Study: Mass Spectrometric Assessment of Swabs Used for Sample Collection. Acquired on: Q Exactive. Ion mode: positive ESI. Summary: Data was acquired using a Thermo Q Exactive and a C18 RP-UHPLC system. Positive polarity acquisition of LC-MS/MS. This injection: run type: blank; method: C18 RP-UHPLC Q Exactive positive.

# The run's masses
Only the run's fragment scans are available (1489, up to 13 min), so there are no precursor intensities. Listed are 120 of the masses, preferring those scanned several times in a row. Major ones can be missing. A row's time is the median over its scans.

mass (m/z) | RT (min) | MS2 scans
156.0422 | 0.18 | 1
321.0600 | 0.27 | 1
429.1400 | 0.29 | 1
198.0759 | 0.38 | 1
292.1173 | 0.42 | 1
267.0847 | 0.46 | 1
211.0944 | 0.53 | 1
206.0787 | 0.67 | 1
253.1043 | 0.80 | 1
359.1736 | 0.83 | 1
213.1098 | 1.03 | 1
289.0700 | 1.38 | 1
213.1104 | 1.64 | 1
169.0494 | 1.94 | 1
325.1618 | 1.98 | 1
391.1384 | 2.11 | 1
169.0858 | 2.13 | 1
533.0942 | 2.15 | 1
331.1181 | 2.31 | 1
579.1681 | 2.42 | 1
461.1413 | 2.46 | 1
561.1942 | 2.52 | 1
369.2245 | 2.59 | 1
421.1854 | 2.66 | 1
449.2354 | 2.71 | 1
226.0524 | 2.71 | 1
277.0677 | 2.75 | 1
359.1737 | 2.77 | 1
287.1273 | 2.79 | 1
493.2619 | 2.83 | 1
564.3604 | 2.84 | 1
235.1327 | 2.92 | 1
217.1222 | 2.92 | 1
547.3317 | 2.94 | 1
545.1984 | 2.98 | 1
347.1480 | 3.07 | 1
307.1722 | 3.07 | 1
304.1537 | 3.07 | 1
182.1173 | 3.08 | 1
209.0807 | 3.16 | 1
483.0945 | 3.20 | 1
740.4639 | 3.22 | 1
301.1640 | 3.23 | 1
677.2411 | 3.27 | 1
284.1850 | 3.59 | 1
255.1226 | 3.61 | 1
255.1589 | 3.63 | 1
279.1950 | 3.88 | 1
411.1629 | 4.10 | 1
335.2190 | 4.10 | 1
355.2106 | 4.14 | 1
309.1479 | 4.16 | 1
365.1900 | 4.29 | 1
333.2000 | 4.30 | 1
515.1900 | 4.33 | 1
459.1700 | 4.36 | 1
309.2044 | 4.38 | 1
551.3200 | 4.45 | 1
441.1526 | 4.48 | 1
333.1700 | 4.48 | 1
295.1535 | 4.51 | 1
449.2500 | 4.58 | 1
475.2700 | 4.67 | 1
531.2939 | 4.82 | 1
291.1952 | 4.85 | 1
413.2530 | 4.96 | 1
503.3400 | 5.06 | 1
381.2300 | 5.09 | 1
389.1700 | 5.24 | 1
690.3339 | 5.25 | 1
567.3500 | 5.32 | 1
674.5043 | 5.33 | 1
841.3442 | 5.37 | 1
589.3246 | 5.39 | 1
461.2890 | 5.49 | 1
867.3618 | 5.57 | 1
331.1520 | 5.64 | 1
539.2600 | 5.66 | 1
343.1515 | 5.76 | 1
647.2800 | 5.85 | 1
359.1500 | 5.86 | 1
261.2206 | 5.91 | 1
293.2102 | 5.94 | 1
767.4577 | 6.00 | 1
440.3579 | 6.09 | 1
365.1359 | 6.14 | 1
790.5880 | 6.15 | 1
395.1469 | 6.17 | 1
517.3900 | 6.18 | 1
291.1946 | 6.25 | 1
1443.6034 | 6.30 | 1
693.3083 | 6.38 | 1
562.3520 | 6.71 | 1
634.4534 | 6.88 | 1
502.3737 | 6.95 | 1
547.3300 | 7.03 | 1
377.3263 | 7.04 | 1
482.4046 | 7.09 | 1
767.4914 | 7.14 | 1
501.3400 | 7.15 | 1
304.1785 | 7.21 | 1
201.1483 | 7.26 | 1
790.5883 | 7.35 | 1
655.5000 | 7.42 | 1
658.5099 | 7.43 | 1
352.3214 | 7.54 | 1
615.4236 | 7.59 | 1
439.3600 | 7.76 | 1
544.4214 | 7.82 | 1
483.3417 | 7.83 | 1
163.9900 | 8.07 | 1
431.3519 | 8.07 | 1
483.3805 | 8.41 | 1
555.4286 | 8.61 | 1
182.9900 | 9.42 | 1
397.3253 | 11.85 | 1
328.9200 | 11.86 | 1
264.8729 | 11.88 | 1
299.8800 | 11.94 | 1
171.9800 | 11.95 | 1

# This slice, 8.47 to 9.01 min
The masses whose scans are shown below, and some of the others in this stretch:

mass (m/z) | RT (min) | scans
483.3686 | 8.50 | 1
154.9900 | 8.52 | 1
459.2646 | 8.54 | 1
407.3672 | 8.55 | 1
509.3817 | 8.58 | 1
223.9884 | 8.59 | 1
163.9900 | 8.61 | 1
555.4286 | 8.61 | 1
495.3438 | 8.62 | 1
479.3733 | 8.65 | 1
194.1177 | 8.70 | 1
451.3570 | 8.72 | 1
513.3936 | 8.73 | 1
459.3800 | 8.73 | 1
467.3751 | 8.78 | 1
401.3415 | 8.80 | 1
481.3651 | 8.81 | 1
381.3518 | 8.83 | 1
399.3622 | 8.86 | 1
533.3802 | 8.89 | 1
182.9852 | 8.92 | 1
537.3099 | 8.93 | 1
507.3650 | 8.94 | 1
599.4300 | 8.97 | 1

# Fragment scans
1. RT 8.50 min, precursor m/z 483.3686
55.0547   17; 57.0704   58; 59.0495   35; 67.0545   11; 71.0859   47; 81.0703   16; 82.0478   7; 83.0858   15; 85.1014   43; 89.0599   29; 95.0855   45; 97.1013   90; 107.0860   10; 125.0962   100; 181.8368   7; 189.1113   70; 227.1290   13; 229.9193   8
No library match. Formula candidates: C28H51O6+ 0.80. If right, neutral C28H50O6, [M+H]+. If C28H51O6+: fragment formulas: 227.1290 C12H19O4+, 189.1113 C9H17O4+, 125.0962 C8H13O+, 107.0860 C8H11+, 97.1013 C7H13+, 95.0855 C7H11+, 85.1014 C6H13+, 83.0858 C6H11+, 81.0703 C6H9+, 71.0859 C5H11+, 67.0545 C5H7+, 59.0495 C3H7O+, 57.0704 C4H9+, 55.0547 C4H7+.

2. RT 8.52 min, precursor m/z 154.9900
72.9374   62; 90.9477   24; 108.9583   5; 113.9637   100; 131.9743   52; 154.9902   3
Reads as inorganic or metal-containing ion. (p = 0.80)

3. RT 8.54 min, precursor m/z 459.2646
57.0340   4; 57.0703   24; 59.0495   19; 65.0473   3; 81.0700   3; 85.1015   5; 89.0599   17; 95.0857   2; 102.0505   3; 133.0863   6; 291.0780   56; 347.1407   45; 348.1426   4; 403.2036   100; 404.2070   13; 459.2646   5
Tentative composition C27H40O4P+. (p = 0.54).
Peak assignments: 459.2646 C27H40O4P+ (precursor) | 403.2036 C23H32O4P+ loss of C4H8 | 347.1407 C19H24O4P+ | 291.0780 C15H16O4P+ | 85.1015 C6H13+ | 59.0495 C3H7O+ | 57.0703 C4H9+

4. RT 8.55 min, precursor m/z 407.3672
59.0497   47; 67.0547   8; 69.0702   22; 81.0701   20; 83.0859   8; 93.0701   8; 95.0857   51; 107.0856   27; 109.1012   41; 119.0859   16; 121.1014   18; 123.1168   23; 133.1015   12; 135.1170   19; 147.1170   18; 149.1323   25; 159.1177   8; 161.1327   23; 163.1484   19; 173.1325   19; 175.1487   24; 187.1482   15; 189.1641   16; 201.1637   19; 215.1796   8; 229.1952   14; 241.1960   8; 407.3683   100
Composition C30H47+; not identified further. (p = 0.97).
Peak assignments: 407.3683 C30H47+ (precursor) | 241.1960 C18H25+ | 229.1952 C17H25+ | 215.1796 C16H23+ | 201.1637 C15H21+ | 189.1641 C14H21+ | 187.1482 C14H19+ | 175.1487 C13H19+ | 173.1325 C13H17+ | 163.1484 C12H19+ | 161.1327 C12H17+ | 159.1177 C12H15+ | 149.1323 C11H17+ | 147.1170 C11H15+ | 135.1170 C10H15+ | 133.1015 C10H13+ | 123.1168 C9H15+ | 121.1014 C9H13+ | 119.0859 C9H11+ | 109.1012 C8H13+ | 107.0856 C8H11+ | 95.0857 C7H11+ | 93.0701 C7H9+ | 83.0859 C6H11+ | 81.0701 C6H9+ | 69.0702 C5H9+ | 67.0547 C5H7+

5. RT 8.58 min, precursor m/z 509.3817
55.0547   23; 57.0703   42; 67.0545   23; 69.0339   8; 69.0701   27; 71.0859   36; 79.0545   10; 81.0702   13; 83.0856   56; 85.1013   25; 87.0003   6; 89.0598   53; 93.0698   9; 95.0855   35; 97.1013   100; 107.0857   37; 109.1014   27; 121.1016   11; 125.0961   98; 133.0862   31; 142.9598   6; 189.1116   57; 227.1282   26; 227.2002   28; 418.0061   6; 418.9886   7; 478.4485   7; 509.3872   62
Tentative composition C30H53O6+. (p = 0.59).
Peak assignments: 509.3872 C30H53O6+ (precursor) | 227.2002 C14H27O2+ | 227.1282 C12H19O4+ | 189.1116 C9H17O4+ | 125.0961 C8H13O+ | 121.1016 C9H13+ | 109.1014 C8H13+ | 107.0857 C8H11+ | 97.1013 C7H13+ | 95.0855 C7H11+ | 93.0698 C7H9+ | 85.1013 C6H13+ | 83.0856 C6H11+ | 81.0702 C6H9+ | 79.0545 C6H7+ | 71.0859 C5H11+ | 69.0701 C5H9+ | 69.0339 C4H5O+ | 67.0545 C5H7+ | 57.0703 C4H9+ | 55.0547 C4H7+

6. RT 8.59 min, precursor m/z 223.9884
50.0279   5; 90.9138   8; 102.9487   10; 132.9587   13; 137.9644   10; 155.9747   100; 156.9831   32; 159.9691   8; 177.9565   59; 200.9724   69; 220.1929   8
Reads as inorganic or metal-containing ion. (p = 0.80)

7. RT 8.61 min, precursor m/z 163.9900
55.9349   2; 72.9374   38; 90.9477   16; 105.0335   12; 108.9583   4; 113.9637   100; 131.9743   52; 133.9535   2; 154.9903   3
Reads as inorganic or metal-containing ion. (p = 0.80)

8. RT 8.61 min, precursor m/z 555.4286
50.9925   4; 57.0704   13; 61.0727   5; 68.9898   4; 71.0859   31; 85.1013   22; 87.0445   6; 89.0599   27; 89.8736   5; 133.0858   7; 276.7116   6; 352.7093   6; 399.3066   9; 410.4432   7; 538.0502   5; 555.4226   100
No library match. Formula: undetermined. By mass alone: 89.0599 C4H9O2+, 87.0445 C4H7O2+, 85.1013 C6H13+, 71.0859 C5H11+, 57.0704 C4H9+. Often a marker: 89.0599 (polyethylene glycol unit); isomers are possible.

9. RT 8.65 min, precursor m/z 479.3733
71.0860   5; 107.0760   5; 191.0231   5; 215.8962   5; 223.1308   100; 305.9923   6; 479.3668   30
Tentative composition C29H51O5+.

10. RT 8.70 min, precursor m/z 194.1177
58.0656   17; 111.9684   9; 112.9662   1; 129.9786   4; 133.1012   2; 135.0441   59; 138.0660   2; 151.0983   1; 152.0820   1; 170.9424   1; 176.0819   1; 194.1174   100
Ion C11H16NO2+, likely [M+H]+ of C11H15NO2; structure open. A better scan would help confirm this. (p = 0.83).
Peak assignments: 194.1174 C11H16NO2+ (precursor) | 135.0441 C8H7O2+ loss of C3H9N | 58.0656 C3H8N+

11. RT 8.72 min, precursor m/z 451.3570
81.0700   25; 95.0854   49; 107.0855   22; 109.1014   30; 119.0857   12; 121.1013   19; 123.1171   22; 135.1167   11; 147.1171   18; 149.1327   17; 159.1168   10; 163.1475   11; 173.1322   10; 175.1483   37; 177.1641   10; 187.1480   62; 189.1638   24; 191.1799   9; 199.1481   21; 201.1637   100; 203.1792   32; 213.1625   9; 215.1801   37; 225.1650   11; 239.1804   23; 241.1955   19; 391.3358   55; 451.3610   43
C31H48O3, seen as [M+H-H2O]+. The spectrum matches methyl betulonate, C=C(C)C1CCC2(C(=O)OC)CCC3(C)C(CCC4C5(C)CCC(=O)C(C)(C)C5CCC43C)C12 (MSI level 2). Regioisomers cannot be ruled out by MS2.
Peak assignments: 451.3610 C31H47O2+ (precursor) | 391.3358 C29H43+ loss of C2H4O2 | 241.1955 C18H25+ | 239.1804 C18H23+ | 215.1801 C16H23+ | 203.1792 C15H23+ | 201.1637 C15H21+ | 199.1481 C15H19+ | 191.1799 C14H23+ | 189.1638 C14H21+ | 187.1480 C14H19+ | 177.1641 C13H21+ | 175.1483 C13H19+ | 173.1322 C13H17+ | 163.1475 C12H19+ | 159.1168 C12H15+ | 149.1327 C11H17+ | 147.1171 C11H15+ | 135.1167 C10H15+ | 123.1171 C9H15+ | 121.1013 C9H13+ | 119.0857 C9H11+ | 109.1014 C8H13+ | 107.0855 C8H11+ | 95.0854 C7H11+ | 81.0700 C6H9+

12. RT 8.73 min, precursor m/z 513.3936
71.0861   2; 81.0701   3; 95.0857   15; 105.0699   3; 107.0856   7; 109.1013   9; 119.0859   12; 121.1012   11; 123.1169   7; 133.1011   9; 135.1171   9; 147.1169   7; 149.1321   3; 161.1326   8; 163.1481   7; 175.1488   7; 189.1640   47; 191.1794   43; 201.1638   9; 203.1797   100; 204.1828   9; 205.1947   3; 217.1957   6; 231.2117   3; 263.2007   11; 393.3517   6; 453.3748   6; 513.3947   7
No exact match. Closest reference: Ursolic acid 3-acetate, CC(=O)OC1CCC2(C)C(CCC3(C)C2CC=C2C4C(C)C(C)CCC4(C(=O)O)CCC23C)C1(C)C ([M+H]+ 499.3782), shifted by +14.0157 (+CH2). 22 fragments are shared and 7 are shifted. Formula C33H52O4, [M+H]+. Reads as one more CH2 (methylated form or homolog). The link is tentative.
Peak assignments: 513.3947 C33H53O4+ (precursor) | 453.3748 C31H49O2+ loss of C2H4O2 | 393.3517 C29H45+ | 263.2007 C17H27O2+ | 231.2117 C17H27+ | 217.1957 C16H25+ | 205.1947 C15H25+ | 203.1797 C15H23+ | 201.1638 C15H21+ | 191.1794 C14H23+ | 189.1640 C14H21+ | 175.1488 C13H19+ | 163.1481 C12H19+ | 161.1326 C12H17+ | 149.1321 C11H17+ | 147.1169 C11H15+ | 135.1171 C10H15+ | 133.1011 C10H13+ | 123.1169 C9H15+ | 121.1012 C9H13+ | 119.0859 C9H11+ | 109.1013 C8H13+ | 107.0856 C8H11+ | 105.0699 C8H9+ | 95.0857 C7H11+ | 81.0701 C6H9+

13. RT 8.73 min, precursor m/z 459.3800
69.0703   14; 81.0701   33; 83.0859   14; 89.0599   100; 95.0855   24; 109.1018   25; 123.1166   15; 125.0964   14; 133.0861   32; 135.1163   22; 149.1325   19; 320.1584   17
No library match. Formula candidates: C25H51N2O5+ 0.49. By mass alone: 149.1325 C11H17+, 135.1163 C10H15+, 133.0861 C6H13O3+, 125.0964 C8H13O+, 123.1166 C9H15+, 109.1018 C8H13+, 95.0855 C7H11+, 89.0599 C4H9O2+, 83.0859 C6H11+, 81.0701 C6H9+, 69.0703 C5H9+. Often a marker: 133.0861 (polyethylene glycol unit), 89.0599 (polyethylene glycol unit); isomers are possible.

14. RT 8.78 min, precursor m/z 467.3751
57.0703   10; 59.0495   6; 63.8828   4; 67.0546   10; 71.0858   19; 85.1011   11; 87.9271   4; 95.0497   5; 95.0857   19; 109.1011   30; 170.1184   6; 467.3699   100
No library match. Formula candidates: C29H47N4O+ 0.15. By mass alone: 170.1184 C9H16NO2+, 109.1011 C8H13+, 95.0857 C7H11+, 95.0497 C6H7O+, 85.1011 C6H13+, 71.0858 C5H11+, 67.0546 C5H7+, 59.0495 C3H7O+, 57.0703 C4H9+.

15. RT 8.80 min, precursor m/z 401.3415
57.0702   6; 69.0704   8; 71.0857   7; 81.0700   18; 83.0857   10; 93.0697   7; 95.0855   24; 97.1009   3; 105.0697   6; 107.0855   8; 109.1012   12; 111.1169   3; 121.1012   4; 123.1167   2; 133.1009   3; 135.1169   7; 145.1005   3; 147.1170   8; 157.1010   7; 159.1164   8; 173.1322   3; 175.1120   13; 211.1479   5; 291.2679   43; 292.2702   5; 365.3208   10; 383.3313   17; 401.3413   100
Composition C27H45O2+; not identified further. (p = 1.00). Likely class: Steroids and steroid derivatives.
Peak assignments: 401.3413 C27H45O2+ (precursor) | 383.3313 C27H43O+ loss of H2O | 365.3208 C27H41+ loss of 2 H2O | 291.2679 C20H35O+ | 211.1479 C16H19+ | 175.1120 C12H15O+ | 173.1322 C13H17+ | 159.1164 C12H15+ | 157.1010 C12H13+ | 147.1170 C11H15+ | 145.1005 C11H13+ | 135.1169 C10H15+ | 133.1009 C10H13+ | 123.1167 C9H15+ | 121.1012 C9H13+ | 111.1169 C8H15+ | 109.1012 C8H13+ | 107.0855 C8H11+ | 105.0697 C8H9+ | 97.1009 C7H13+ | 95.0855 C7H11+ | 93.0697 C7H9+ | 83.0857 C6H11+ | 81.0700 C6H9+ | 71.0857 C5H11+ | 69.0704 C5H9+ | 57.0702 C4H9+

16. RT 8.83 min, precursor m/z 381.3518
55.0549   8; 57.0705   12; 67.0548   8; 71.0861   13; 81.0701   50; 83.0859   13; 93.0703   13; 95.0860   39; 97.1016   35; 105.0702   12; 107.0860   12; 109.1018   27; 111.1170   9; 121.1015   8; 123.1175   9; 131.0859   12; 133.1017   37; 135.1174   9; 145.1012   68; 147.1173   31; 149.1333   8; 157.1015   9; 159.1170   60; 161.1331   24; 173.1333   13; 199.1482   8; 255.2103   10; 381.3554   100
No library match. Formula candidates: C28H45+ 0.88. If C28H45+: assigned ions: 255.2103 C19H27+, 199.1482 C15H19+, 173.1333 C13H17+, 161.1331 C12H17+, 159.1170 C12H15+, 157.1015 C12H13+, 149.1333 C11H17+, 147.1173 C11H15+, 145.1012 C11H13+, 135.1174 C10H15+, 133.1017 C10H13+, 131.0859 C10H11+, 123.1175 C9H15+, 121.1015 C9H13+, 111.1170 C8H15+, 109.1018 C8H13+, 107.0860 C8H11+, 105.0702 C8H9+, 97.1016 C7H13+, 95.0860 C7H11+, 93.0703 C7H9+, 83.0859 C6H11+, 81.0701 C6H9+, 71.0861 C5H11+, 67.0548 C5H7+, 57.0705 C4H9+, 55.0549 C4H7+.

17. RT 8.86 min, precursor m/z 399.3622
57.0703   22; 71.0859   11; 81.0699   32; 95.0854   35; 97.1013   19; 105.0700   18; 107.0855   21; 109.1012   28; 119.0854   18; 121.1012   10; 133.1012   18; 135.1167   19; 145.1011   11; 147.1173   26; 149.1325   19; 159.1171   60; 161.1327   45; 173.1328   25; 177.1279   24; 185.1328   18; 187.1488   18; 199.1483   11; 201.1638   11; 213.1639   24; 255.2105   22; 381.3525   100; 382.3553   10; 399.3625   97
Composition C28H47O+; not identified further. (p = 1.00). Likely class: Steroids and steroid derivatives.
Peak assignments: 399.3625 C28H47O+ (precursor) | 381.3525 C28H45+ loss of H2O | 255.2105 C19H27+ | 213.1639 C16H21+ | 201.1638 C15H21+ | 199.1483 C15H19+ | 187.1488 C14H19+ | 185.1328 C14H17+ | 177.1279 C12H17O+ | 173.1328 C13H17+ | 161.1327 C12H17+ | 159.1171 C12H15+ | 149.1325 C11H17+ | 147.1173 C11H15+ | 145.1011 C11H13+ | 135.1167 C10H15+ | 133.1012 C10H13+ | 121.1012 C9H13+ | 119.0854 C9H11+ | 109.1012 C8H13+ | 107.0855 C8H11+ | 105.0700 C8H9+ | 97.1013 C7H13+ | 95.0854 C7H11+ | 81.0699 C6H9+ | 71.0859 C5H11+ | 57.0703 C4H9+
Ranked candidates: 0.09 ergosta-5,7-dien-3betabeta-ol, CC(C)C(C)CCC(C)C1CCC2C3=CC=C4CC(O)CCC4(C)C3CCC21C as [M+H]+ | 0.03 CC(C)C(C)CCC(C)C1CCC2C3C(O)C(O)C4CC(O)CCC4(C)C3CCC12C as [M+H-2H2O]+ (in silico) | 0.88 something else

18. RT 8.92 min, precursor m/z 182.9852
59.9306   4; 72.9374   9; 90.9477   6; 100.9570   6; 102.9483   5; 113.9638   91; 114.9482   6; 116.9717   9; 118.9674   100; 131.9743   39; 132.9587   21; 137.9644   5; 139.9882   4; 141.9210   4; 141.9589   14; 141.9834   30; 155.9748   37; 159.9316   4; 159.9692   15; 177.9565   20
Reads as inorganic or metal-containing ion. (p = 0.80)

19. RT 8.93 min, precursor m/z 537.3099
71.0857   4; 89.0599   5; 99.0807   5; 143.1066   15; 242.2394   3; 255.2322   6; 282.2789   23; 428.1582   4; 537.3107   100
Tentative composition C31H47NaO4P+. This ion alone may not settle the call.

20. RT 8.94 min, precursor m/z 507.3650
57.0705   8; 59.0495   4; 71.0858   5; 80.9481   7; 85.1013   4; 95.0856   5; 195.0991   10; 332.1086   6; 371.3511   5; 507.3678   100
Tentative composition C28H52NaO6+. (p = 0.51).
Peak assignments: 507.3678 C28H52NaO6+ (precursor) | 371.3511 C23H47O3+ | 195.0991 C9H16NaO3+ | 95.0856 C7H11+ | 85.1013 C6H13+ | 71.0858 C5H11+ | 59.0495 C3H7O+ | 57.0705 C4H9+

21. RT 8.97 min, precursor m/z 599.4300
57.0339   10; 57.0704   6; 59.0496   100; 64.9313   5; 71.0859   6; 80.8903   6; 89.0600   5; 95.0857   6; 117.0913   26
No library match. Formula candidates: C37H59O6+ 0.81. If right, neutral C37H58O6, [M+H]+. If C37H59O6+: assigned ions: 117.0913 C6H13O2+, 95.0857 C7H11+, 71.0859 C5H11+, 59.0496 C3H7O+, 57.0704 C4H9+, 57.0339 C3H5O+.

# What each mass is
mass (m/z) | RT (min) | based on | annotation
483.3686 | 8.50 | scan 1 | unassigned
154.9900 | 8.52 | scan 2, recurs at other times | probably an inorganic or metal-containing ion (perhaps background, or a peak's tail)
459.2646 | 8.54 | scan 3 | tentatively C27H40O4P+
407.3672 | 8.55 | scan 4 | C30H47+
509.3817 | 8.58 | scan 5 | tentatively C30H53O6+
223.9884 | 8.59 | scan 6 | probably an inorganic or metal-containing ion
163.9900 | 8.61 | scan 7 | probably an inorganic or metal-containing ion
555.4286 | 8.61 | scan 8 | unassigned
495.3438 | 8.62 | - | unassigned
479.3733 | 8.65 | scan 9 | tentatively C29H51O5+
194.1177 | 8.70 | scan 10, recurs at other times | probably C11H15NO2 [M+H]+ (perhaps background, or a peak's tail)
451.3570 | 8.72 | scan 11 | putatively methyl betulonate, C31H48O3 [M+H-H2O]+
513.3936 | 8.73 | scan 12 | probably C33H52O4 [M+H]+
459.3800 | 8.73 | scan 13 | unassigned
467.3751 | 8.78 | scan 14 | unassigned
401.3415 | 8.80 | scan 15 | C27H45O2+
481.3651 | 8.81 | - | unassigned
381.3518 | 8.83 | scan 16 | unassigned
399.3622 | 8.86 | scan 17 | C28H47O+
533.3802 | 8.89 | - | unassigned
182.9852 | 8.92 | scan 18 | probably an inorganic or metal-containing ion
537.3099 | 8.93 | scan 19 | tentatively C31H47NaO4P+
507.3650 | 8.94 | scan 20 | tentatively C28H52NaO6+
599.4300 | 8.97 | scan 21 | unassigned